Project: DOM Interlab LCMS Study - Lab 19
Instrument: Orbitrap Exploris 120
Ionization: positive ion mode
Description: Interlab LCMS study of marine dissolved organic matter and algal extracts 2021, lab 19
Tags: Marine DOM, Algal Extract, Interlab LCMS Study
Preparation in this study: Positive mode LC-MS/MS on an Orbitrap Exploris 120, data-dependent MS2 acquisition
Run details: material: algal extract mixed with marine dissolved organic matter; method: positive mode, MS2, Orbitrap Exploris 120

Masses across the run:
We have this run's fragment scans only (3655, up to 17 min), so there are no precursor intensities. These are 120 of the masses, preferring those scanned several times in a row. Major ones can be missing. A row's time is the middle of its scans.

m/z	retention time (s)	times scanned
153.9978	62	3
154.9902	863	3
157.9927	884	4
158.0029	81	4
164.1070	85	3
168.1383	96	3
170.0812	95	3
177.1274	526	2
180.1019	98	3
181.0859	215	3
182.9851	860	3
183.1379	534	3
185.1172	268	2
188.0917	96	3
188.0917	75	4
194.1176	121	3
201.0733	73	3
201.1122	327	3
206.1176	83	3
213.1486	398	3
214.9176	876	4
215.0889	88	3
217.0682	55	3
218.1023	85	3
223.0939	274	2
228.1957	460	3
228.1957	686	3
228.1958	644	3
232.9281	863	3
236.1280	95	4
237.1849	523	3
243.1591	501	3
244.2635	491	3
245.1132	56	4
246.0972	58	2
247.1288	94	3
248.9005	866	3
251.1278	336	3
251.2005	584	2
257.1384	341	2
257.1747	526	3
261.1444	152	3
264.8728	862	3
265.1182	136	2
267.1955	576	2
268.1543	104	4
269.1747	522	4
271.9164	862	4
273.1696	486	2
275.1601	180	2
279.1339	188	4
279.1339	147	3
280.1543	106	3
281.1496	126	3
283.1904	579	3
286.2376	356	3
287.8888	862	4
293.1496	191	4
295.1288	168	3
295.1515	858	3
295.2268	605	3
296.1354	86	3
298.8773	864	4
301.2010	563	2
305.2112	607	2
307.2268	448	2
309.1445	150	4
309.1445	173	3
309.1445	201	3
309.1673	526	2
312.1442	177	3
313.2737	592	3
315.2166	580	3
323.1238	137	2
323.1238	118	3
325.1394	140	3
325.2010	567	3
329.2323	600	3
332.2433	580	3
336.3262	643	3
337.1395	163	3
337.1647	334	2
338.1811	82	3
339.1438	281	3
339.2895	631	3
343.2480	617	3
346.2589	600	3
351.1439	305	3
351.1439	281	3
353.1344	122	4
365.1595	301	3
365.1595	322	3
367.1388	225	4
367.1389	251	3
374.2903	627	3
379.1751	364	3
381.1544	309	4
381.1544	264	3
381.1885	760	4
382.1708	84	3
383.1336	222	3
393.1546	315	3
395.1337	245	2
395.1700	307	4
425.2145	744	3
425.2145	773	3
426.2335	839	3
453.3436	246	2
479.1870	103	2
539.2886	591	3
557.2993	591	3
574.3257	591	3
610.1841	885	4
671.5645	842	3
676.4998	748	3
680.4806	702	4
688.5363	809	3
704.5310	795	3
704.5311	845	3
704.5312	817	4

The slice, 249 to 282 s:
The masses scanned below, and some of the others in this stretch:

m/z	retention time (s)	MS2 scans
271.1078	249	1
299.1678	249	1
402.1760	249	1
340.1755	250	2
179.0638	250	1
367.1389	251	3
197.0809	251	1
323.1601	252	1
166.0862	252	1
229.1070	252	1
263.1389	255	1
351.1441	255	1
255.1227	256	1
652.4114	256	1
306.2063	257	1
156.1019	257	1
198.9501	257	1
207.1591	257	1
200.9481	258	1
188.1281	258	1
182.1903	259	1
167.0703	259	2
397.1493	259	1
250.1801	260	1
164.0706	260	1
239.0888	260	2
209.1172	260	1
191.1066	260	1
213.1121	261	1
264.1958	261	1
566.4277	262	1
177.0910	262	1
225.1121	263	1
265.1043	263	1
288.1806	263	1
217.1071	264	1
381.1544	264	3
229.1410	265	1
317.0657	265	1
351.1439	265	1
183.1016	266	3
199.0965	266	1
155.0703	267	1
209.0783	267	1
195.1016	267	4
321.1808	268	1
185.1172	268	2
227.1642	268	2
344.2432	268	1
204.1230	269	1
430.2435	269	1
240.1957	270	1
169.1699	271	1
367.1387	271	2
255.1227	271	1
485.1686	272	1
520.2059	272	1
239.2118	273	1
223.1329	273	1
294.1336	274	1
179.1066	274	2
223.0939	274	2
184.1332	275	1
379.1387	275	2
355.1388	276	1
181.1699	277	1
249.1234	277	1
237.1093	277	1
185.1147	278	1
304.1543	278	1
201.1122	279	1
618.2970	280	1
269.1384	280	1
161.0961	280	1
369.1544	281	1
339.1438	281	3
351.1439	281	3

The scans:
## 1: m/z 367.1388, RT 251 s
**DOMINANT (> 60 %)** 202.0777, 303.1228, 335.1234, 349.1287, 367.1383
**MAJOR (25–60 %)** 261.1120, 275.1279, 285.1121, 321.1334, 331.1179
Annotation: Likely formula C18H22O8 ([M+H]+, ion C18H23O8+).
Peak formulas, by exact mass:
  367.1383 precursor
  349.1287 C18H21O7+
  331.1179 C18H19O6+
  321.1334 C17H21O6+
  303.1228 C17H19O5+
  285.1121 C17H17O4+
  275.1279 C16H19O4+
  261.1120 C15H17O4+

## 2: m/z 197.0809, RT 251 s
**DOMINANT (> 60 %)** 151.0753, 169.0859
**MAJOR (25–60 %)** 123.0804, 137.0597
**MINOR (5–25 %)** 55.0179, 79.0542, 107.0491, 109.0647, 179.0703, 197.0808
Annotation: Composition C10H13O4+; not identified further.
Peak formulas, by exact mass:
  197.0808 precursor
  179.0703 C10H11O3+
  169.0859 C9H13O3+
  151.0753 C9H11O2+
  137.0597 C8H9O2+
  109.0647 C7H9O+
  107.0491 C7H7O+
  79.0542 C6H7+
  55.0179 C3H3O+

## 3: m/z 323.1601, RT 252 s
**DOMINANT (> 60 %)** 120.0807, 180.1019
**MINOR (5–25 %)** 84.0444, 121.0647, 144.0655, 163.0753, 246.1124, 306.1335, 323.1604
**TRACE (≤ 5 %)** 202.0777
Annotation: Composition C16H23N2O5+; not identified further.
Peak formulas, by exact mass:
  323.1604 precursor
  306.1335 C16H20NO5+
  246.1124 C14H16NO3+
  180.1019 C10H14NO2+
  163.0753 C10H11O2+
  144.0655 C6H10NO3+
  121.0647 C8H9O+
  120.0807 C8H10N+
  84.0444 C4H6NO+

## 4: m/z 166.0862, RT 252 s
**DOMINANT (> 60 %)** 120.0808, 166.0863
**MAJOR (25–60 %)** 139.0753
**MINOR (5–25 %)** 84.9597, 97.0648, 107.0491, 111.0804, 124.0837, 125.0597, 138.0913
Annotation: Likely formula C9H11NO2 ([M+H]+, ion C9H12NO2+).
Chance of each structure for C9H11NO2 [M+H]+:
  Phenylalanine, NC(Cc1ccccc1)C(=O)O 0.44
  other 0.56
Peak formulas, by exact mass:
  166.0863 precursor
  139.0753 C8H11O2+
  138.0913 C8H12NO+
  125.0597 C7H9O2+
  120.0808 C8H10N+
  111.0804 C7H11O+
  107.0491 C7H7O+
  97.0648 C6H9O+

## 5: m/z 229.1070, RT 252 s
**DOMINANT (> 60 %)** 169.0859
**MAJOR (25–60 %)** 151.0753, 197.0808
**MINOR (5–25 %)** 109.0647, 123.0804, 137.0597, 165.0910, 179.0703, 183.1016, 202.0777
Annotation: Likely formula C11H16O5 ([M+H]+, ion C11H17O5+).
Peak formulas, by exact mass:
  197.0808 C10H13O4+
  183.1016 C10H15O3+
  179.0703 C10H11O3+
  169.0859 C9H13O3+
  165.0910 C10H13O2+
  151.0753 C9H11O2+
  137.0597 C8H9O2+
  109.0647 C7H9O+

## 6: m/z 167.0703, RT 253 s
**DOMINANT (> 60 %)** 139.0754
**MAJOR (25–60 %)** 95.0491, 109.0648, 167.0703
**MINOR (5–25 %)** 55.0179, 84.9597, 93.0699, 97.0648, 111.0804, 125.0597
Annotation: Composition C9H11O3+; not identified further.
Peak formulas, by exact mass:
  167.0703 precursor
  139.0754 C8H11O2+
  125.0597 C7H9O2+
  111.0804 C7H11O+
  109.0648 C7H9O+
  97.0648 C6H9O+
  95.0491 C6H7O+
  93.0699 C7H9+
  55.0179 C3H3O+

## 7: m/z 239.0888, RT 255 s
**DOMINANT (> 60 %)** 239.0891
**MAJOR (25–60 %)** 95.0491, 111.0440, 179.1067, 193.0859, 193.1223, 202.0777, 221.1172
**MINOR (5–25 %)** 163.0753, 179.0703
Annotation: Composition C10H16NaO5+; not identified further. This ion alone may not settle the call.
Peak formulas, by exact mass:
  239.0891 precursor
  179.0703 C10H11O3+
  163.0753 C10H11O2+
  111.0440 C6H7O2+
  95.0491 C6H7O+

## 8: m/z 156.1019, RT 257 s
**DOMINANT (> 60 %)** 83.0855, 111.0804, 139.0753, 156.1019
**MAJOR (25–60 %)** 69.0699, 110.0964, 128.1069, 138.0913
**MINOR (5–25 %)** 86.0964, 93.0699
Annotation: Composition C8H14NO2+; not identified further.
Peak formulas, by exact mass:
  156.1019 precursor
  139.0753 C8H11O2+
  138.0913 C8H12NO+
  128.1069 C7H14NO+
  111.0804 C7H11O+
  110.0964 C7H12N+
  93.0699 C7H9+
  86.0964 C5H12N+
  83.0855 C6H11+
  69.0699 C5H9+

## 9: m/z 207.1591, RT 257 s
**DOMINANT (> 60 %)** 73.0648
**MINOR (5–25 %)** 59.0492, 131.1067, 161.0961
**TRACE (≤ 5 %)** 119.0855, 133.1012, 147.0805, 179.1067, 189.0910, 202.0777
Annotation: Likely formula C10H22O4 ([M+H]+, ion C10H23O4+).
Chance of each structure for C10H22O4 [M+H]+:
  COCC(C)OCC(C)OCC(C)O 0.44
  2-[2-(2-methoxypropoxy)propoxy]propan-1-ol, COC(C)COC(C)COC(C)CO 0.04
  other 0.52
Peak formulas, by exact mass:
  131.1067 C7H15O2+
  119.0855 C9H11+
  73.0648 C4H9O+
  59.0492 C3H7O+

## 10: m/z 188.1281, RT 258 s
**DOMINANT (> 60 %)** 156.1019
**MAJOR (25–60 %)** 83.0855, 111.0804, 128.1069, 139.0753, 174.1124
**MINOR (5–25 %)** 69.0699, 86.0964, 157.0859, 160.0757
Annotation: Likely formula C9H17NO3 ([M+H]+, ion C9H18NO3+).
Chance of each structure for C9H17NO3 [M+H]+:
  methyl 8-amino-8-oxooctanoate, COC(=O)CCCCCCC(N)=O 0.35
  9-amino-9-oxononanoic acid, NC(=O)CCCCCCCC(=O)O 0.04
  other 0.61
Peak formulas, by exact mass:
  174.1124 C8H16NO3+
  157.0859 C8H13O3+
  156.1019 C8H14NO2+
  139.0753 C8H11O2+
  128.1069 C7H14NO+
  111.0804 C7H11O+
  86.0964 C5H12N+
  83.0855 C6H11+
  69.0699 C5H9+

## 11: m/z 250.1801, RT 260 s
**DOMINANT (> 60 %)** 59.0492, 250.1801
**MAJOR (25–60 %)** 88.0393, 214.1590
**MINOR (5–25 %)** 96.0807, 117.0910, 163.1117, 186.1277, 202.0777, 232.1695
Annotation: Likely formula C15H23NO2 ([M+H]+, ion C15H24NO2+).
Peak formulas, by exact mass:
  250.1801 precursor
  232.1695 C15H22NO+
  214.1590 C15H20N+
  186.1277 C13H16N+
  163.1117 C11H15O+
  117.0910 C6H13O2+
  96.0807 C6H10N+
  88.0393 C3H6NO2+
  59.0492 C3H7O+

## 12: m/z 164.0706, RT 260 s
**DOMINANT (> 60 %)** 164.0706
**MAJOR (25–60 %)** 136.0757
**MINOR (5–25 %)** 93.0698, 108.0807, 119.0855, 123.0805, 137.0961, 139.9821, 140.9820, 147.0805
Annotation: Composition C9H10NO2+; not identified further. This scan alone may not settle the call.

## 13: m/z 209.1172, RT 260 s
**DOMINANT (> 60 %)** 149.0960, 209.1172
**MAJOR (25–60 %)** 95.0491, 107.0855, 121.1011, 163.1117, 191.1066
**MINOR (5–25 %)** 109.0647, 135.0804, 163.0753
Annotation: Composition C12H17O3+; not identified further.
Peak formulas, by exact mass:
  209.1172 precursor
  191.1066 C12H15O2+
  163.1117 C11H15O+
  163.0753 C10H11O2+
  149.0960 C10H13O+
  135.0804 C9H11O+
  109.0647 C7H9O+
  107.0855 C8H11+
  95.0491 C6H7O+

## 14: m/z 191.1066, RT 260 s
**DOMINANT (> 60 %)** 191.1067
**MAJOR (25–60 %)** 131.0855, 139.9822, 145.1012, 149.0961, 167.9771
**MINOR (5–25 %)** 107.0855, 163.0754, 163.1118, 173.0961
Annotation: Composition C12H15O2+; not identified further.
Peak formulas, by exact mass:
  191.1067 precursor
  173.0961 C12H13O+
  163.1118 C11H15O+
  163.0754 C10H11O2+
  149.0961 C10H13O+
  145.1012 C11H13+
  131.0855 C10H11+
  107.0855 C8H11+

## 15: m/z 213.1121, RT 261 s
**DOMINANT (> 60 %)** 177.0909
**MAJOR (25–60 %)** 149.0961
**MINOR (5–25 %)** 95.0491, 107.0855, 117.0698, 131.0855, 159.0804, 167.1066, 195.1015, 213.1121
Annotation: Composition C11H17O4+; not identified further.
Peak formulas, by exact mass:
  213.1121 precursor
  195.1015 C11H15O3+
  177.0909 C11H13O2+
  167.1066 C10H15O2+
  159.0804 C11H11O+
  149.0961 C10H13O+
  131.0855 C10H11+
  117.0698 C9H9+
  107.0855 C8H11+
  95.0491 C6H7O+

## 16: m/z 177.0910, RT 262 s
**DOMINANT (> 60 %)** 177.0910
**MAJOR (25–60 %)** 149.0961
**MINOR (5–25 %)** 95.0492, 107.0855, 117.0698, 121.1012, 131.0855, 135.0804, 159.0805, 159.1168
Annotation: Composition C11H13O2+; not identified further.
Peak formulas, by exact mass:
  177.0910 precursor
  159.0805 C11H11O+
  149.0961 C10H13O+
  135.0804 C9H11O+
  131.0855 C10H11+
  117.0698 C9H9+
  107.0855 C8H11+
  95.0492 C6H7O+

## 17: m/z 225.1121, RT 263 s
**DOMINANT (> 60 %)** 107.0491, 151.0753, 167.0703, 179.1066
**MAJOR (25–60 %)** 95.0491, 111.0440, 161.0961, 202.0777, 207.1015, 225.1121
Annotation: Composition C12H17O4+; not identified further.
Peak formulas, by exact mass:
  225.1121 precursor
  207.1015 C12H15O3+
  179.1066 C11H15O2+
  167.0703 C9H11O3+
  161.0961 C11H13O+
  151.0753 C9H11O2+
  111.0440 C6H7O2+
  107.0491 C7H7O+
  95.0491 C6H7O+

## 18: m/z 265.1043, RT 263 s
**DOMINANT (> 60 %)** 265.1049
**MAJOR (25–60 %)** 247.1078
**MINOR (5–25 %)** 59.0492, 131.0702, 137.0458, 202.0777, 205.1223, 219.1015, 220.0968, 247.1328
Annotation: Best ion formula, uncertain: C12H18NaO5+. This ion alone may not settle the call.

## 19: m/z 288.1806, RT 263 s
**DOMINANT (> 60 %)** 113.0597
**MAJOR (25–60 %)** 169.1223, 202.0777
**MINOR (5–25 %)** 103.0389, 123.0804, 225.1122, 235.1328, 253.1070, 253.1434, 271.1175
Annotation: Likely formula C14H22O5 ([M+NH4]+, ion C14H26NO5+).
Peak formulas, by exact mass:
  253.1434 C14H21O4+
  235.1328 C14H19O3+
  225.1122 C12H17O4+
  169.1223 C10H17O2+
  113.0597 C6H9O2+
  103.0389 C4H7O3+

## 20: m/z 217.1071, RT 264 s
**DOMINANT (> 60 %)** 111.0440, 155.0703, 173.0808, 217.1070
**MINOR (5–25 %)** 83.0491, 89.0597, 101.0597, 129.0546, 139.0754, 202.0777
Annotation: [M+H]+ of C10H16O5; best candidate, uncertain: Lactone G (AA-DEG), O=C1CCCCC(=O)OCCOCCO1.
Chance of each structure for C10H16O5 [M+H]+:
  Lactone G (AA-DEG), O=C1CCCCC(=O)OCCOCCO1 0.59
  other 0.41
Peak formulas, by exact mass:
  217.1070 precursor
  173.0808 C8H13O4+
  155.0703 C8H11O3+
  139.0754 C8H11O2+
  129.0546 C6H9O3+
  111.0440 C6H7O2+
  101.0597 C5H9O2+
  89.0597 C4H9O2+
  83.0491 C5H7O+

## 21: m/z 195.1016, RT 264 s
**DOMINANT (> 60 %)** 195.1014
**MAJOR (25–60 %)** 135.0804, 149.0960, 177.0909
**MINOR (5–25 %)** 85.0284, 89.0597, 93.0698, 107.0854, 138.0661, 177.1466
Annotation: Composition C11H15O3+; not identified further.
Peak formulas, by exact mass:
  195.1014 precursor
  177.0909 C11H13O2+
  149.0960 C10H13O+
  135.0804 C9H11O+
  107.0854 C8H11+
  93.0698 C7H9+
  85.0284 C4H5O2+

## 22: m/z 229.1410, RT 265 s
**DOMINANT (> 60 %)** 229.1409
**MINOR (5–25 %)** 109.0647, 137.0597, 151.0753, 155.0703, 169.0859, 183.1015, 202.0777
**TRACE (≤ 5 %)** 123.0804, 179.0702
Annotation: Best ion formula, uncertain: C10H22NaO4+. This ion alone may not settle the call.

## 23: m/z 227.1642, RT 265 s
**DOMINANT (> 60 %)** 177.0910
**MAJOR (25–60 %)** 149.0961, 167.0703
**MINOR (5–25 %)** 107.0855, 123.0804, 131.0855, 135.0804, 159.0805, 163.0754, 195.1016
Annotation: Best ion formula, uncertain: C13H23O3+. Some main peaks are unassigned, so the spectrum may be mixed.

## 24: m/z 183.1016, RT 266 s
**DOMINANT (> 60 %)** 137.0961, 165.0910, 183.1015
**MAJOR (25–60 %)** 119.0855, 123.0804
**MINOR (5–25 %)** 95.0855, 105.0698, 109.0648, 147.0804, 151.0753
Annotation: Composition C10H15O3+; not identified further.
Peak formulas, by exact mass:
  183.1015 precursor
  165.0910 C10H13O2+
  151.0753 C9H11O2+
  147.0804 C10H11O+
  119.0855 C9H11+
  109.0648 C7H9O+
  105.0698 C8H9+
  95.0855 C7H11+

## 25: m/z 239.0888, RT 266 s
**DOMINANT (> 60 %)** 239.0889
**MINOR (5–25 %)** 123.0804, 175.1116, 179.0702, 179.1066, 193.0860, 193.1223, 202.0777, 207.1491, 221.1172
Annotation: Comes out with scan 20, and the two masses fit one molecule, C10H16O5, as [M+H]+ there and [M+Na]+ here. The ion is then C10H16NaO5+.
Peak formulas, by exact mass:
  239.0889 precursor
  179.0702 C10H11O3+

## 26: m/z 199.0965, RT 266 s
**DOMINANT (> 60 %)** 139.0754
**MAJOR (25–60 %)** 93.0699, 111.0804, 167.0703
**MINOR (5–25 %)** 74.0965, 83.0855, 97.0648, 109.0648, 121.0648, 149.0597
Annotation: Elutes with scan 20, and the two masses fit one molecule, C10H16O5, as [M+H]+ there and [M+H-H2O]+ here. The ion is then C10H15O4+.
Peak formulas, by exact mass:
  167.0703 C9H11O3+
  149.0597 C9H9O2+
  139.0754 C8H11O2+
  121.0648 C8H9O+
  111.0804 C7H11O+
  109.0648 C7H9O+
  97.0648 C6H9O+
  93.0699 C7H9+
  83.0855 C6H11+

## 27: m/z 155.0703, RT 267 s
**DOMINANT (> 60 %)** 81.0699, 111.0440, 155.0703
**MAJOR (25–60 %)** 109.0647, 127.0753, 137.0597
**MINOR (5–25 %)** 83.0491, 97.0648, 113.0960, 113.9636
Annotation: Level 3: related to the [M+H]+ ion of 2-(hydroxymethyl)benzoic acid, O=C(O)c1ccccc1CO, with +H2 (+2.0157 Da). (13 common, 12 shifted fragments) So [M+H]+ of C8H10O3. The formula is firmer than the structure.
Peak formulas, by exact mass:
  155.0703 precursor
  137.0597 C8H9O2+
  127.0753 C7H11O2+
  111.0440 C6H7O2+
  109.0647 C7H9O+
  97.0648 C6H9O+
  83.0491 C5H7O+
  81.0699 C6H9+

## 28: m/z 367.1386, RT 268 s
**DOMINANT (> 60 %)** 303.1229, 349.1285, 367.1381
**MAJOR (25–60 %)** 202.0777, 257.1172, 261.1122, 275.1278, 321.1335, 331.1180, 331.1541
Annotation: Likely formula C18H22O8 ([M+H]+, ion C18H23O8+).
Peak formulas, by exact mass:
  367.1381 precursor
  349.1285 C18H21O7+
  331.1180 C18H19O6+
  321.1335 C17H21O6+
  303.1229 C17H19O5+
  275.1278 C16H19O4+
  261.1122 C15H17O4+
  257.1172 C16H17O3+

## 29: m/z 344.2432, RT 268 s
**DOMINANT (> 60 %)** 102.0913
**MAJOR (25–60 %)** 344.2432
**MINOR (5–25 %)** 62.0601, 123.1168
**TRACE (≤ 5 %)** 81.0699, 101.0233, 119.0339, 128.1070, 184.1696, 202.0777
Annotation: Likely formula C18H33NO5 ([M+H]+, ion C18H34NO5+).
Chance of each structure for C18H33NO5 [M+H]+:
  CCCOC(=O)CCC(=O)OC1CC(C)(C)N(CCO)C(C)(C)C1 (in silico) 0.07
  CC(C)OC(=O)CCC(=O)OC1CC(C)(C)N(CCO)C(C)(C)C1 (in silico) 0.04
  other 0.89
Peak formulas, by exact mass:
  344.2432 precursor
  128.1070 C7H14NO+
  123.1168 C9H15+
  102.0913 C5H12NO+
  101.0233 C4H5O3+
  81.0699 C6H9+
  62.0601 C2H8NO+

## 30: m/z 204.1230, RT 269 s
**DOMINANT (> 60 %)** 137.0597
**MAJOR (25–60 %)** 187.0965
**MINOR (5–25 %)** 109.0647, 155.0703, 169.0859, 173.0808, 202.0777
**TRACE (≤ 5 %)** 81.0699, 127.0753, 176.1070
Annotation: Composition C9H18NO4+; not identified further.
Peak formulas, by exact mass:
  187.0965 C9H15O4+
  173.0808 C8H13O4+
  169.0859 C9H13O3+
  155.0703 C8H11O3+
  137.0597 C8H9O2+
  109.0647 C7H9O+
  81.0699 C6H9+

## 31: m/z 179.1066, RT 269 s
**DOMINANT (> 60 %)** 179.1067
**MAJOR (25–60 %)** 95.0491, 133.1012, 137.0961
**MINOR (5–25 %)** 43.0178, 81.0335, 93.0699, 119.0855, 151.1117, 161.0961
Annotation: Composition C11H15O2+; not identified further. May be an in-source fragment.
Peak formulas, by exact mass:
  179.1067 precursor
  161.0961 C11H13O+
  151.1117 C10H15O+
  133.1012 C10H13+
  119.0855 C9H11+
  95.0491 C6H7O+
  93.0699 C7H9+
  81.0335 C5H5O+
  43.0178 C2H3O+

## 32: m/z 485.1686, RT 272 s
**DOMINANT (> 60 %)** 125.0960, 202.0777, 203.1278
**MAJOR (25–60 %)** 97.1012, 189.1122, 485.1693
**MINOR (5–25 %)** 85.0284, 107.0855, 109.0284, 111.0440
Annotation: Small ions: 125.0960 C8H13O+, 111.0440 C6H7O2+, 109.0284 C6H5O2+, 107.0855 C8H11+, 97.1012 C7H13+, 85.0284 C4H5O2+. Tentative formulas, best first: C22H30ClN2O8+, score 0.08.

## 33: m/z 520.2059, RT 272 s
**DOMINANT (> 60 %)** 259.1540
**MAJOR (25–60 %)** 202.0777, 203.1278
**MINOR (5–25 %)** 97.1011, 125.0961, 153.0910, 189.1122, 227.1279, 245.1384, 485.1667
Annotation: Likely formula C19H34O13S ([M+NH4]+, ion C19H38NO13S+).
Chance of each structure for C19H34O13S [M+NH4]+:
  COC(=O)CCCCCCCC(=O)OCC(O)COC1OC(CS(=O)(=O)O)C(O)C(O)C1O (in silico) 0.15
  COC(=O)CCCCCCCC(=O)OCC(CO)OC1OC(CS(=O)(=O)O)C(O)C(O)C1O (in silico) 0.03
  other 0.82
Peak formulas, by exact mass:
  259.1540 C13H23O5+
  245.1384 C12H21O5+
  227.1279 C12H19O4+
  203.1278 C10H19O4+
  189.1122 C9H17O4+
  153.0910 C9H13O2+
  125.0961 C8H13O+
  97.1011 C7H13+

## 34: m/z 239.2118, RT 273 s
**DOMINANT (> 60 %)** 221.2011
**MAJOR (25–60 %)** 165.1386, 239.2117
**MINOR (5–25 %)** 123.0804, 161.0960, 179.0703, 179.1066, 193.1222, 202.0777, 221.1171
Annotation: Likely formula C14H26N2O ([M+H]+, ion C14H27N2O+).
Peak formulas, by exact mass:
  239.2117 precursor
  221.2011 C14H25N2+
  165.1386 C10H17N2+

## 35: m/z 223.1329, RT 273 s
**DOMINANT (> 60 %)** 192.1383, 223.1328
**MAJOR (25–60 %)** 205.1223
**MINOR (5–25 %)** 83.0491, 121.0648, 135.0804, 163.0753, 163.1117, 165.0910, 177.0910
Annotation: Likely formula C13H18O3 ([M+H]+, ion C13H19O3+).
Peak formulas, by exact mass:
  223.1328 precursor
  205.1223 C13H17O2+
  177.0910 C11H13O2+
  165.0910 C10H13O2+
  163.1117 C11H15O+
  163.0753 C10H11O2+
  135.0804 C9H11O+
  121.0648 C8H9O+
  83.0491 C5H7O+

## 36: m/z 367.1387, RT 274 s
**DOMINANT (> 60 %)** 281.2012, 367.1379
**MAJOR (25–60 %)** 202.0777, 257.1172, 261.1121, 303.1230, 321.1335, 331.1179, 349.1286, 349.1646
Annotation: Likely formula C18H22O8 ([M+H]+, ion C18H23O8+).
Peak formulas, by exact mass:
  367.1379 precursor
  349.1286 C18H21O7+
  331.1179 C18H19O6+
  321.1335 C17H21O6+
  303.1230 C17H19O5+
  261.1121 C15H17O4+
  257.1172 C16H17O3+

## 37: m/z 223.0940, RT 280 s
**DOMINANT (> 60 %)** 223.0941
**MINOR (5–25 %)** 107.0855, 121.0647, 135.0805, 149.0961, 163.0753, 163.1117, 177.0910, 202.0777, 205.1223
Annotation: Best ion formula, uncertain: C10H16NaO4+.
Peak formulas, by exact mass:
  223.0941 precursor
  163.0753 C10H11O2+
  149.0961 C10H13O+
  135.0805 C9H11O+
  121.0647 C8H9O+
  107.0855 C8H11+

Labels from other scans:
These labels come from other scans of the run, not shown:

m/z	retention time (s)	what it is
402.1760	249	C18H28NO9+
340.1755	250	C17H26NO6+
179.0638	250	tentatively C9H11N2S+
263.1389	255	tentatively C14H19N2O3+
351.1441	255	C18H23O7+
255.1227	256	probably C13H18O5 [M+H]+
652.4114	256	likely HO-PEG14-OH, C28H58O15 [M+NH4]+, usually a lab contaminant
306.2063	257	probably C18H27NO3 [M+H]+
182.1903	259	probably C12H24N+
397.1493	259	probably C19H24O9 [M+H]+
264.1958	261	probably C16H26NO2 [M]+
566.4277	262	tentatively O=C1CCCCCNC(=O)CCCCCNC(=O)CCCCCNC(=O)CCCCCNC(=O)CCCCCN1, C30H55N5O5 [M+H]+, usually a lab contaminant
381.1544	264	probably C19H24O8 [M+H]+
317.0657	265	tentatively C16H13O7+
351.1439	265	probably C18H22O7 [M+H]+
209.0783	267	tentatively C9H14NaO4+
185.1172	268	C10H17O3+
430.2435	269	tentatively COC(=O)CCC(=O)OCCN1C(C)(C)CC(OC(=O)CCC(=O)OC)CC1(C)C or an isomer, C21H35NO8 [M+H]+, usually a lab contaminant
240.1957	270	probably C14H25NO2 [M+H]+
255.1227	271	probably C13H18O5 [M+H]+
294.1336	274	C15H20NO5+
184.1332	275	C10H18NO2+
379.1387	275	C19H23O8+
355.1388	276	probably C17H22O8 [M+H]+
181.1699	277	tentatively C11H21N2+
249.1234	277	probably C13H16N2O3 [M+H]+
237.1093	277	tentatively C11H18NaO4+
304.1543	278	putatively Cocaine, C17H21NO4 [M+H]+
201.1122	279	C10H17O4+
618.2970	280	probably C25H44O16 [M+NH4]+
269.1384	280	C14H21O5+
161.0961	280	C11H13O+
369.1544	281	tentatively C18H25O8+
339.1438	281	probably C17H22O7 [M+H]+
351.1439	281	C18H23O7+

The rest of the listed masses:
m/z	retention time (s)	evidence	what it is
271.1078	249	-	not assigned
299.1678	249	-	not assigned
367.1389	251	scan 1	probably C18H22O8 [M+H]+
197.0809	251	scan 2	C10H13O4+
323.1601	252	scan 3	C16H23N2O5+
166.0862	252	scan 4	probably C9H11NO2 [M+H]+
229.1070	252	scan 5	probably C11H16O5 [M+H]+
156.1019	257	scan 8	C8H14NO2+
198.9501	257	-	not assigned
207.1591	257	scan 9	probably C10H22O4 [M+H]+
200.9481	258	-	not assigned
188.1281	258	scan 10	probably C9H17NO3 [M+H]+
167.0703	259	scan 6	C9H11O3+
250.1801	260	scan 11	probably C15H23NO2 [M+H]+
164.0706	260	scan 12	probably C9H10NO2+
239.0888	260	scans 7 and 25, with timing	probably [M+Na]+ of the molecule that gives 217.1071 (tentatively Lactone G (AA-DEG)), usually a lab contaminant
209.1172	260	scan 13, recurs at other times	C12H17O3+ (perhaps background, or a peak's tail)
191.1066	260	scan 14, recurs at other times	C12H15O2+ (perhaps background, or a peak's tail)
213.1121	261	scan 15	C11H17O4+
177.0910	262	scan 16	C11H13O2+
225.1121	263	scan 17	C12H17O4+
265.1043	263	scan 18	tentatively C12H18NaO5+
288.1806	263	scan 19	probably C14H22O5 [M+NH4]+
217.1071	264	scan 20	tentatively Lactone G (AA-DEG), C10H16O5 [M+H]+, usually a lab contaminant
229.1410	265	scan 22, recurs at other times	tentatively C10H22NaO4+ (perhaps background, or a peak's tail)
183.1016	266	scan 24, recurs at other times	C10H15O3+ (perhaps background, or a peak's tail)
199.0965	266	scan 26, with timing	probably [M+H-H2O]+ of the molecule that gives 217.1071 (tentatively Lactone G (AA-DEG)), usually a lab contaminant
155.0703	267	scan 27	probably C8H10O3 [M+H]+
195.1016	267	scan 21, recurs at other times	C11H15O3+ (perhaps background, or a peak's tail)
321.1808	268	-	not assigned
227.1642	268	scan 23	tentatively C13H23O3+ (the spectrum may be mixed)
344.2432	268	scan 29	probably C18H33NO5 [M+H]+
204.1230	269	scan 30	C9H18NO4+
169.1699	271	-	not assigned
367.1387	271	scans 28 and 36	probably C18H22O8 [M+H]+
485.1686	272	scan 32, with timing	probably [M+H-H2O]+ of the molecule that gives 520.2059 (C19H34O13S)
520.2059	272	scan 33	probably C19H34O13S [M+NH4]+
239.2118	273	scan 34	probably C14H26N2O [M+H]+
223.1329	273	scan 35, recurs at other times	probably C13H18O3 [M+H]+ (perhaps background, or a peak's tail)
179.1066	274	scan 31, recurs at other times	C11H15O2+ (perhaps background, or a peak's tail)
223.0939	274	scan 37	tentatively C10H16NaO4+
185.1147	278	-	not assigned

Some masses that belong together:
- At 264 s, 3 masses probably come from one molecule, tentatively Lactone G (AA-DEG) (C10H16O5), usually a lab contaminant: 217.1071 [M+H]+, 239.0888 [M+Na]+ and 199.0965 [M+H-H2O]+.
- At 272 s, 2 masses probably come from one molecule, C19H34O13S: 520.2059 [M+NH4]+ and 485.1686 [M+H-H2O]+.